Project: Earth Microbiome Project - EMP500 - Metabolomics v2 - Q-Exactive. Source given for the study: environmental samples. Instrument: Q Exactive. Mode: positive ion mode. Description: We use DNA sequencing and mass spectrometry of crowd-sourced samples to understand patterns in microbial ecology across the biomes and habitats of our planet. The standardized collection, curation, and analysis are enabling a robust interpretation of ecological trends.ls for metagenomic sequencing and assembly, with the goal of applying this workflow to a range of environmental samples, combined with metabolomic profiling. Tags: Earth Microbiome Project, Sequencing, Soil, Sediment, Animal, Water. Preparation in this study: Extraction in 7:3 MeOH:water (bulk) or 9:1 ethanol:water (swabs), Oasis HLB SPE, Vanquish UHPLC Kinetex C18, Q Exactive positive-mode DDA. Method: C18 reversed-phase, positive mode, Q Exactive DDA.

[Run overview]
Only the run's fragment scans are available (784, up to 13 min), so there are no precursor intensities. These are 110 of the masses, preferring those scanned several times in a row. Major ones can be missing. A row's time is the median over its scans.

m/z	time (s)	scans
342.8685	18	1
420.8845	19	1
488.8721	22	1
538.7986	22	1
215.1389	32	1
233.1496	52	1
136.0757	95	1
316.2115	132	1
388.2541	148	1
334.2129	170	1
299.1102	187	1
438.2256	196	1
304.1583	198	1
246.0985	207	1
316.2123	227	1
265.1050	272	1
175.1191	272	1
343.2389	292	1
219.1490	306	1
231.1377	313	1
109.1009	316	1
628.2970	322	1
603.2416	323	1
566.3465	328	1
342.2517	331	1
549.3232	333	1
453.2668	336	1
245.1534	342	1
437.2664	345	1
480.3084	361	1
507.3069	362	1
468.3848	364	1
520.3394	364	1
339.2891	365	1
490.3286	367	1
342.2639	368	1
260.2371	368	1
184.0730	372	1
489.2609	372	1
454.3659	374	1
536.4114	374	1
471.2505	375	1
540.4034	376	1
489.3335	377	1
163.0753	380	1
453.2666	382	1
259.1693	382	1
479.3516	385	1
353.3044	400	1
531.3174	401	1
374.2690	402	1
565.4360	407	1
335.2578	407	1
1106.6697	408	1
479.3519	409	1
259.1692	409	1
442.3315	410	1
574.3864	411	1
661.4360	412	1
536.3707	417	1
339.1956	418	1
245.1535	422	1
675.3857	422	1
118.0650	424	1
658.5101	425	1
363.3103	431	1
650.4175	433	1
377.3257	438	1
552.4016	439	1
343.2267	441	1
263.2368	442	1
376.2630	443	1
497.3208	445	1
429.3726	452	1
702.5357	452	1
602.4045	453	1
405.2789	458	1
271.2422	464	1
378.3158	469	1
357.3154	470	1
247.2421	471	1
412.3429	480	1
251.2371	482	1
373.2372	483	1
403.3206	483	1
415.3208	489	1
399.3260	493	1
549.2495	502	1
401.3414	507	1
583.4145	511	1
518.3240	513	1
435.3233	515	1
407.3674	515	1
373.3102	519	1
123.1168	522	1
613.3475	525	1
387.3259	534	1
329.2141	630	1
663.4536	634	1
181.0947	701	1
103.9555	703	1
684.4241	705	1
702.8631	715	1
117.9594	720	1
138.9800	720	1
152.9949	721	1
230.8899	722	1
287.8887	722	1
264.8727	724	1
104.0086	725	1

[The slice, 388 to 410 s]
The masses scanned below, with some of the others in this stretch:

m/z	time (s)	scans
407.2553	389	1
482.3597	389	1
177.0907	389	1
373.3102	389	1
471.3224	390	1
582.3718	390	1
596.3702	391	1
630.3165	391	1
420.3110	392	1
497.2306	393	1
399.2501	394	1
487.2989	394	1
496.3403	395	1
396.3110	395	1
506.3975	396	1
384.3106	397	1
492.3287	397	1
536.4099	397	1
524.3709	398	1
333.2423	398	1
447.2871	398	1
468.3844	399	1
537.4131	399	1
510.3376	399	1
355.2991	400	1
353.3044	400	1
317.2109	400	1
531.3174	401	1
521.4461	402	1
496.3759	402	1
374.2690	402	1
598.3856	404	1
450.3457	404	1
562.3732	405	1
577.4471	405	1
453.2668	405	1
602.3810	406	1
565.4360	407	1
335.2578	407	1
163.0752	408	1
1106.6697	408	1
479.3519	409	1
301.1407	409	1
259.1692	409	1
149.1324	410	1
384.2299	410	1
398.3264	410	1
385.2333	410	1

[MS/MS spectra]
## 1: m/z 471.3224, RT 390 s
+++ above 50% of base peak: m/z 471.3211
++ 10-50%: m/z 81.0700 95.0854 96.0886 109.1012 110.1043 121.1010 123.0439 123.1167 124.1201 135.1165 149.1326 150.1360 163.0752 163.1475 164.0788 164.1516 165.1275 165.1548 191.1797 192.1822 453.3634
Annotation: Ion formula probably C31H44NaO2+. This ion alone may not settle the call. Estimated probability 0.69.
Peak formulas, by exact mass: 81.0700: C6H9+ | 95.0854: C7H11+ | 109.1012: C8H13+ | 123.0439: C7H7O2+ | 123.1167: C9H15+ | 149.1326: C11H17+ | 163.0752: C10H11O2+ | 163.1475: C12H19+ | 165.1275: C11H17O+ | 191.1797: C14H23+ | 471.3211: precursor

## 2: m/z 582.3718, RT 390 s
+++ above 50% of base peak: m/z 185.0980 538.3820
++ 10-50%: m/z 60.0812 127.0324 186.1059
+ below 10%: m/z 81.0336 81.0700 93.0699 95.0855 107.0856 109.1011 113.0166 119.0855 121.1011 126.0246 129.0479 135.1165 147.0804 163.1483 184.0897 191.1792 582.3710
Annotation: Precursor loses CO2 to 538.3820. Small ions: 95.0855 C7H11+, 60.0812 C3H10N+. Formula: undetermined. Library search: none.

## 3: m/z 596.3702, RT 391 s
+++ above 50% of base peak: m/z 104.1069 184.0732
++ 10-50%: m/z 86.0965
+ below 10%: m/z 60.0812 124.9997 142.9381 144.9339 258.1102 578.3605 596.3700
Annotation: Level 3: LPC 24:6 | C32H54NO7P | [M+H]+.
Peak formulas, by exact mass: 60.0812: C3H10N+ | 86.0965: C5H12N+ | 104.1069: C5H14NO+ | 124.9997: C2H6O4P+ | 184.0732: C5H15NO4P+ | 596.3700: precursor

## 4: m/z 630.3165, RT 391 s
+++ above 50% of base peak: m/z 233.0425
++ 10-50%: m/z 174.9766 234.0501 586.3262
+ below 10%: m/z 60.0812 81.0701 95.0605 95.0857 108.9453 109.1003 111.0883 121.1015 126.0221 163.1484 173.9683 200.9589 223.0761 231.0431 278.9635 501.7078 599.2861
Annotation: Precursor loses CO2 to 586.3262. Small ions: 60.0812 C3H10N+. Formula: undetermined. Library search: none.

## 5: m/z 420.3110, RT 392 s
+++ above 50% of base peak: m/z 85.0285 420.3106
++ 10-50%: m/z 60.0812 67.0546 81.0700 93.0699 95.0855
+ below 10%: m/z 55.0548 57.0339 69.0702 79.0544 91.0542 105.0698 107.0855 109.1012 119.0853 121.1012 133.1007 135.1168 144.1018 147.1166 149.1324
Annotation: Composition C25H42NO4+; not identified further. Estimated probability 1.00. Likely class: Fatty Acyls.
Peak formulas, by exact mass: 60.0812: C3H10N+ | 67.0546: C5H7+ | 69.0702: C5H9+ | 79.0544: C6H7+ | 81.0700: C6H9+ | 85.0285: C4H5O2+ | 93.0699: C7H9+ | 95.0855: C7H11+ | 107.0855: C8H11+ | 109.1012: C8H13+ | 144.1018: C7H14NO2+ | 420.3106: precursor

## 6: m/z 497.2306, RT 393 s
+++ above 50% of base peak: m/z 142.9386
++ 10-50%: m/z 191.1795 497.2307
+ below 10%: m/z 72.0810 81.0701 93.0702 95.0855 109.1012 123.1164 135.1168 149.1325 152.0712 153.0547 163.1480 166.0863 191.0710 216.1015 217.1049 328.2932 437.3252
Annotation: Small ions: 153.0547 C8H9O3+, 72.0810 C4H10N+. Formula: undetermined. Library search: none.

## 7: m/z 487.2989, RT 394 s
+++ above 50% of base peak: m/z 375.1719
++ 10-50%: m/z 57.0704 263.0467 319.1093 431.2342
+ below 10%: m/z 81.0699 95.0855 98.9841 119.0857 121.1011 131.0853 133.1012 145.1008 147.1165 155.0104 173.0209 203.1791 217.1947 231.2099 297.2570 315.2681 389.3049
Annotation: Tentatively CC(C)(C)c1cc2c(c(C(C)(C)C)c1)OP(=O)(O)Oc1c(cc(C(C)(C)C)cc1C(C)(C)C)C2 (C29H43O4P, [M+H]+). Estimated probability 0.52. Likely class: Organic phosphoric acids and derivatives.
Peak formulas, by exact mass: 57.0704: C4H9+ | 98.9841: H4O4P+ | 263.0467: C13H12O4P+ | 315.2681: C22H35O+ | 319.1093: C17H20O4P+ | 375.1719: C21H28O4P+ | 431.2342: C25H36O4P+ loss of C4H8
Ranked candidates for C29H43O4P [M+H]+: CC(C)(C)c1cc2c(c(C(C)(C)C)c1)OP(=O)(O)Oc1c(cc(C(C)(C)C)cc1C(C)(C)C)C2 (0.52) | CC(C)(C)c1ccc2c(C(C)(C)C)c1Cc1c(C(C)(C)C)ccc(c1C(C)(C)C)OP(=O)(O)O2 (0.04) | COP1(=O)Oc2c(cc(C(C)(C)C)cc2C(C)(C)C)-c2cc(C(C)(C)C)cc(C(C)(C)C)c2O1 (0.04) | CC(C)(C)c1cc2c(c(C(C)(C)C)c1)Cc1c(cc(C(C)(C)C)cc1C(C)(C)C)OP(=O)(O)O2 (0.04) | none of these (0.36)

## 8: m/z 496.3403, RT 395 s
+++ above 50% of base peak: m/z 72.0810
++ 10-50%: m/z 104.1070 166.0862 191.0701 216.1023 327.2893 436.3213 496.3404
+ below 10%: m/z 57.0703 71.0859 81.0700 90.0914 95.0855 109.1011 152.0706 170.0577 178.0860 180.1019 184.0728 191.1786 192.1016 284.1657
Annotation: Composition C31H46NO4+; not identified further. This scan alone may not settle the call. Estimated probability 0.95.
Peak formulas, by exact mass: 72.0810: C4H10N+ | 81.0700: C6H9+ | 90.0914: C4H12NO+ | 95.0855: C7H11+ | 104.1070: C5H14NO+ | 109.1011: C8H13+ | 152.0706: C8H10NO2+ | 166.0862: C9H12NO2+ | 178.0860: C10H12NO2+ | 180.1019: C10H14NO2+ | 191.0701: C11H11O3+ | 192.1016: C11H14NO2+ | 216.1023: C13H14NO2+ | 284.1657: C18H22NO2+ | 327.2893: C20H39O3+ | 436.3213: C29H42NO2+ loss of C2H4O2 | 496.3404: precursor

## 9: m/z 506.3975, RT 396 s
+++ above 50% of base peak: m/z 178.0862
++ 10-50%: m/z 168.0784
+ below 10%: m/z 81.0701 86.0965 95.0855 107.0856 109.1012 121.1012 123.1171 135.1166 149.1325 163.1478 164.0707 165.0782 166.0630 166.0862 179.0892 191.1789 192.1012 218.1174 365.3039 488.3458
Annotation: Small ions: 109.1012 C8H13+, 95.0855 C7H11+. Ranked ion formulas (unconfirmed): C27H57NO5P+, score 0.09. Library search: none.

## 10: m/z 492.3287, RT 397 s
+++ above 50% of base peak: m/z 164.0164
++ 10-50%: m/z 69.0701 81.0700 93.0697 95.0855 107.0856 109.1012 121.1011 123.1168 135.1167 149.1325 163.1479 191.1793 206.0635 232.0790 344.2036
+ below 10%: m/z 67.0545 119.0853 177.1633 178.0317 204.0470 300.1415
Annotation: Small ions: 163.1479 C12H19+, 149.1325 C11H17+, 123.1168 C9H15+, 119.0853 C9H11+, 109.1012 C8H13+, 107.0856 C8H11+, 95.0855 C7H11+, 93.0697 C7H9+, 81.0700 C6H9+, 69.0701 C5H9+, 67.0545 C5H7+. Ranked ion formulas (unconfirmed): C26H47NNaO6+, score 0.09. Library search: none.

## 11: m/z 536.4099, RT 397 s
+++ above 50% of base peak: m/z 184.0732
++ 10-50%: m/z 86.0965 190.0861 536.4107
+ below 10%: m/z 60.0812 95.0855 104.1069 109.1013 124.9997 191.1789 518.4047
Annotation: Tentatively the lipid LPC O-20:1 (C28H58NO6P, [M+H]+). Estimated probability 0.53.
Peak formulas, by exact mass: 86.0965: C5H12N+ | 104.1069: C5H14NO+ | 124.9997: C2H6O4P+ | 184.0732: C5H15NO4P+ | 190.0861: C11H12NO2+ | 536.4107: precursor

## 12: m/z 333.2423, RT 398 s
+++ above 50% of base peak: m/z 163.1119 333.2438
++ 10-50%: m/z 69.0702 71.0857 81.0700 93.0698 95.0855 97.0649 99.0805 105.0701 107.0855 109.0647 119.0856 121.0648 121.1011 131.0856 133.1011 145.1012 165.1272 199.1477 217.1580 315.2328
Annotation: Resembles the [M+H-H2O]+ spectrum of FA 18:4;O (m/z 275.2006); the precursor differs by +C3H6O. 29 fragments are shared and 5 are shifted. That gives C21H33O3+. The link is tentative.
Peak formulas, by exact mass: 69.0702: C5H9+ | 81.0700: C6H9+ | 93.0698: C7H9+ | 95.0855: C7H11+ | 97.0649: C6H9O+ | 105.0701: C8H9+ | 107.0855: C8H11+ | 109.0647: C7H9O+ | 119.0856: C9H11+ | 121.0648: C8H9O+ | 131.0856: C10H11+ | 133.1011: C10H13+ | 145.1012: C11H13+ | 163.1119: C11H15O+ | 165.1272: C11H17O+ | 217.1580: C15H21O+ | 315.2328: C21H31O2+ loss of H2O | 333.2438: precursor

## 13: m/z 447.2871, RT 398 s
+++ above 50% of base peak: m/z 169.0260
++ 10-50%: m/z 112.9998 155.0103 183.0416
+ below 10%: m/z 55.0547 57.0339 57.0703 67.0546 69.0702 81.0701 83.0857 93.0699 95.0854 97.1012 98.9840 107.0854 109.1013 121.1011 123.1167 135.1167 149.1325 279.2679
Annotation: Ion formula probably C28H40NaO3+. This ion alone may not settle the call. Estimated probability 0.87.
Peak formulas, by exact mass: 95.0854: C7H11+ | 169.0260: C9H6NaO2+ | 183.0416: C10H8NaO2+

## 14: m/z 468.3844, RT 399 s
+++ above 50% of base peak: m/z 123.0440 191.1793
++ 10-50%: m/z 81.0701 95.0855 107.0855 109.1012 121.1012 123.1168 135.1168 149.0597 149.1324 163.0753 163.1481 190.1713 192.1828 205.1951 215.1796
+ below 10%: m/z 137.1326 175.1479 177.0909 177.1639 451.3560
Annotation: Ranked ion formulas (unconfirmed): C31H50NO2+, score 0.84. If C31H50NO2+: assigned ions: 451.3560 C31H47O2+, 215.1796 C16H23+, 205.1951 C15H25+, 191.1793 C14H23+, 177.1639 C13H21+, 177.0909 C11H13O2+, 175.1479 C13H19+, 163.1481 C12H19+, 163.0753 C10H11O2+, 149.1324 C11H17+, 149.0597 C9H9O2+, 137.1326 C10H17+, 123.1168 C9H15+, 123.0440 C7H7O2+, 109.1012 C8H13+, 107.0855 C8H11+, 95.0855 C7H11+, 81.0701 C6H9+. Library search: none.

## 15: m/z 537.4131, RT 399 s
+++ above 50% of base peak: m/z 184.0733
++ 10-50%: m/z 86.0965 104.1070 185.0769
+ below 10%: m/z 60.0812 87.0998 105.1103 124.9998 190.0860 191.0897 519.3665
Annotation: Tentatively the lipid LPC O-20:1 (C28H58NO6P, [M+H]+). What was isolated is the M+1 isotope of that ion. Estimated probability 0.66.

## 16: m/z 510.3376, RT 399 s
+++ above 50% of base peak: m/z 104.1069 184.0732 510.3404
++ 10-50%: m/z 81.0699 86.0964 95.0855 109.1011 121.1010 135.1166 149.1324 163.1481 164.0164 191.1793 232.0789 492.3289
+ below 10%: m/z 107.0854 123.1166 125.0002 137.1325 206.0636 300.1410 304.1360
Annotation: Small ions: 163.1481 C12H19+, 149.1324 C11H17+, 137.1325 C10H17+, 123.1166 C9H15+, 109.1011 C8H13+, 107.0854 C8H11+, 104.1069 C5H14NO+, 95.0855 C7H11+, 86.0964 C5H12N+, 81.0699 C6H9+. Commonly read as 104.1069 (choline), though other structures fit. Ranked ion formulas (unconfirmed): C26H49NNaO7+, score 0.28. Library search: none.

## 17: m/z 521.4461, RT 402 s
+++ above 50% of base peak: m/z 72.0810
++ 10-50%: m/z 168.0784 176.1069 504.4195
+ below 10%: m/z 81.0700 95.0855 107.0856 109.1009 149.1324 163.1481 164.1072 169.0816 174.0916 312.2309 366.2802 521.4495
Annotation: Composition C35H57N2O+; not identified further. Estimated probability 1.00.
Peak formulas, by exact mass: 72.0810: C4H10N+ | 176.1069: C11H14NO+ | 504.4195: C35H54NO+ loss of NH3 | 521.4495: precursor

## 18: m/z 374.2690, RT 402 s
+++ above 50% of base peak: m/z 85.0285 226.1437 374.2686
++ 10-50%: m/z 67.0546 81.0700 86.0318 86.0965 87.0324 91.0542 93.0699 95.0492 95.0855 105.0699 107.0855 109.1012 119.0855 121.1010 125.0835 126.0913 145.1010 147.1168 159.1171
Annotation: Likely formula C23H35NO3 ([M+H]+, ion C23H36NO3+). Estimated probability 0.83.
Peak formulas, by exact mass: 67.0546: C5H7+ | 81.0700: C6H9+ | 85.0285: C4H5O2+ | 86.0965: C5H12N+ | 91.0542: C7H7+ | 93.0699: C7H9+ | 95.0492: C6H7O+ | 95.0855: C7H11+ | 105.0699: C8H9+ | 107.0855: C8H11+ | 109.1012: C8H13+ | 119.0855: C9H11+ | 126.0913: C7H12NO+ | 145.1010: C11H13+ | 147.1168: C11H15+ | 159.1171: C12H15+ | 226.1437: C12H20NO3+ | 374.2686: precursor

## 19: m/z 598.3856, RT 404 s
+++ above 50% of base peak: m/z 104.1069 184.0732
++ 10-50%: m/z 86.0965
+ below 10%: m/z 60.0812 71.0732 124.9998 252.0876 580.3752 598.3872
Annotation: LPC 24:5, C32H56NO7P, [M+H]+; lysophosphatidylcholine by its class-specific fragments.
Peak formulas, by exact mass: 60.0812: C3H10N+ | 86.0965: C5H12N+ | 104.1069: C5H14NO+ | 124.9998: C2H6O4P+ | 184.0732: C5H15NO4P+ | 598.3872: precursor

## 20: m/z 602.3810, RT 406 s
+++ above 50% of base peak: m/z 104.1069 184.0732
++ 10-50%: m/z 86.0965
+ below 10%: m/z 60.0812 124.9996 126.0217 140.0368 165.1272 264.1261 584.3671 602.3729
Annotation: Likely formula C31H56NO8P ([M+H]+, ion C31H57NO8P+). Estimated probability 0.96. Likely class: Glycerophospholipids.
Peak formulas, by exact mass: 60.0812: C3H10N+ | 86.0965: C5H12N+ | 104.1069: C5H14NO+ | 124.9996: C2H6O4P+ | 184.0732: C5H15NO4P+

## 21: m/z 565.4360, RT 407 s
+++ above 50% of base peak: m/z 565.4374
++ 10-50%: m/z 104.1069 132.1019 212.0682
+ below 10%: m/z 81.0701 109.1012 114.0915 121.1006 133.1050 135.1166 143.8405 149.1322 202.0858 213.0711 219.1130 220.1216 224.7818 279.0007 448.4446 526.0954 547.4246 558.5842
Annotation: Precursor loses H2O to 547.4246. Small ions: 149.1322 C11H17+, 132.1019 C6H14NO2+, 114.0915 C6H12NO+, 109.1012 C8H13+, 104.1069 C5H14NO+, 81.0701 C6H9+. Commonly read as 104.1069 (choline), though other structures fit. Formula: undetermined. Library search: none.

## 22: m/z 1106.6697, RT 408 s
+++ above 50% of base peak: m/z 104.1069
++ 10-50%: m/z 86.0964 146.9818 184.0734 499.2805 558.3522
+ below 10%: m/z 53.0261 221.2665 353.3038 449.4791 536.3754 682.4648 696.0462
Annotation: Small ions: 104.1069 C5H14NO+, 86.0964 C5H12N+. Commonly read as 104.1069 (choline), though other structures fit. Formula: undetermined. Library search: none.

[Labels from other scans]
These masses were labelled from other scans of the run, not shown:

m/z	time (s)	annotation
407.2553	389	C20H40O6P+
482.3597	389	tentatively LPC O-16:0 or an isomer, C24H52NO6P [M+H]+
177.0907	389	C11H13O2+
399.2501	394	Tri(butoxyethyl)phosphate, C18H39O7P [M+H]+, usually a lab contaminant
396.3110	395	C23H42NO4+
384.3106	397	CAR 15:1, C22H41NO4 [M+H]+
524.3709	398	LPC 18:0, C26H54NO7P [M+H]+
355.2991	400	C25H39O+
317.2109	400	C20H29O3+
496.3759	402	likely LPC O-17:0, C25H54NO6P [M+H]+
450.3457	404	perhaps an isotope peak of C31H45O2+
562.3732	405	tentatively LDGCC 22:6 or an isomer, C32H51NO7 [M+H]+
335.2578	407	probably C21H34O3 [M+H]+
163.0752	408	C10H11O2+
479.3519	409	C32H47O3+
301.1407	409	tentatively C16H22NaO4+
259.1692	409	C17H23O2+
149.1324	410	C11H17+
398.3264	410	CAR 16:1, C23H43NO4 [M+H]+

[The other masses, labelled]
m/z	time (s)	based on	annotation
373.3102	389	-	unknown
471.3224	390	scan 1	tentatively C31H44NaO2+
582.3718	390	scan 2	unknown
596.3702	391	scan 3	LPC 24:6, C32H54NO7P [M+H]+
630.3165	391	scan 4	unknown
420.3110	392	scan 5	C25H42NO4+
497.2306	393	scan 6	unknown
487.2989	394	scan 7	tentatively CC(C)(C)c1cc2c(c(C(C)(C)C)c1)OP(=O)(O)Oc1c(cc(C(C)(C)C)cc1C(C)(C)C)C2, C29H43O4P [M+H]+, usually a lab contaminant
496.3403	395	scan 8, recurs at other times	probably C31H46NO4+ (perhaps background, or a peak's tail)
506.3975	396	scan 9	unknown
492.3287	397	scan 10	unknown
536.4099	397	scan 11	tentatively LPC O-20:1, C28H58NO6P [M+H]+
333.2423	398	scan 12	C21H33O3+
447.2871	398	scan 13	tentatively C28H40NaO3+
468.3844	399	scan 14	unknown
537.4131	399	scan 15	perhaps an isotope peak of C28H59NO6P+
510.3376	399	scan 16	unknown
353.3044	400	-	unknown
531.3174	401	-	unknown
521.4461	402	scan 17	C35H57N2O+
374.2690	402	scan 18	probably C23H35NO3 [M+H]+
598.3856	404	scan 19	LPC 24:5, C32H56NO7P [M+H]+
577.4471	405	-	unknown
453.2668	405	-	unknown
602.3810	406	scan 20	probably C31H56NO8P [M+H]+
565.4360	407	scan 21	unknown
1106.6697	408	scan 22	unknown
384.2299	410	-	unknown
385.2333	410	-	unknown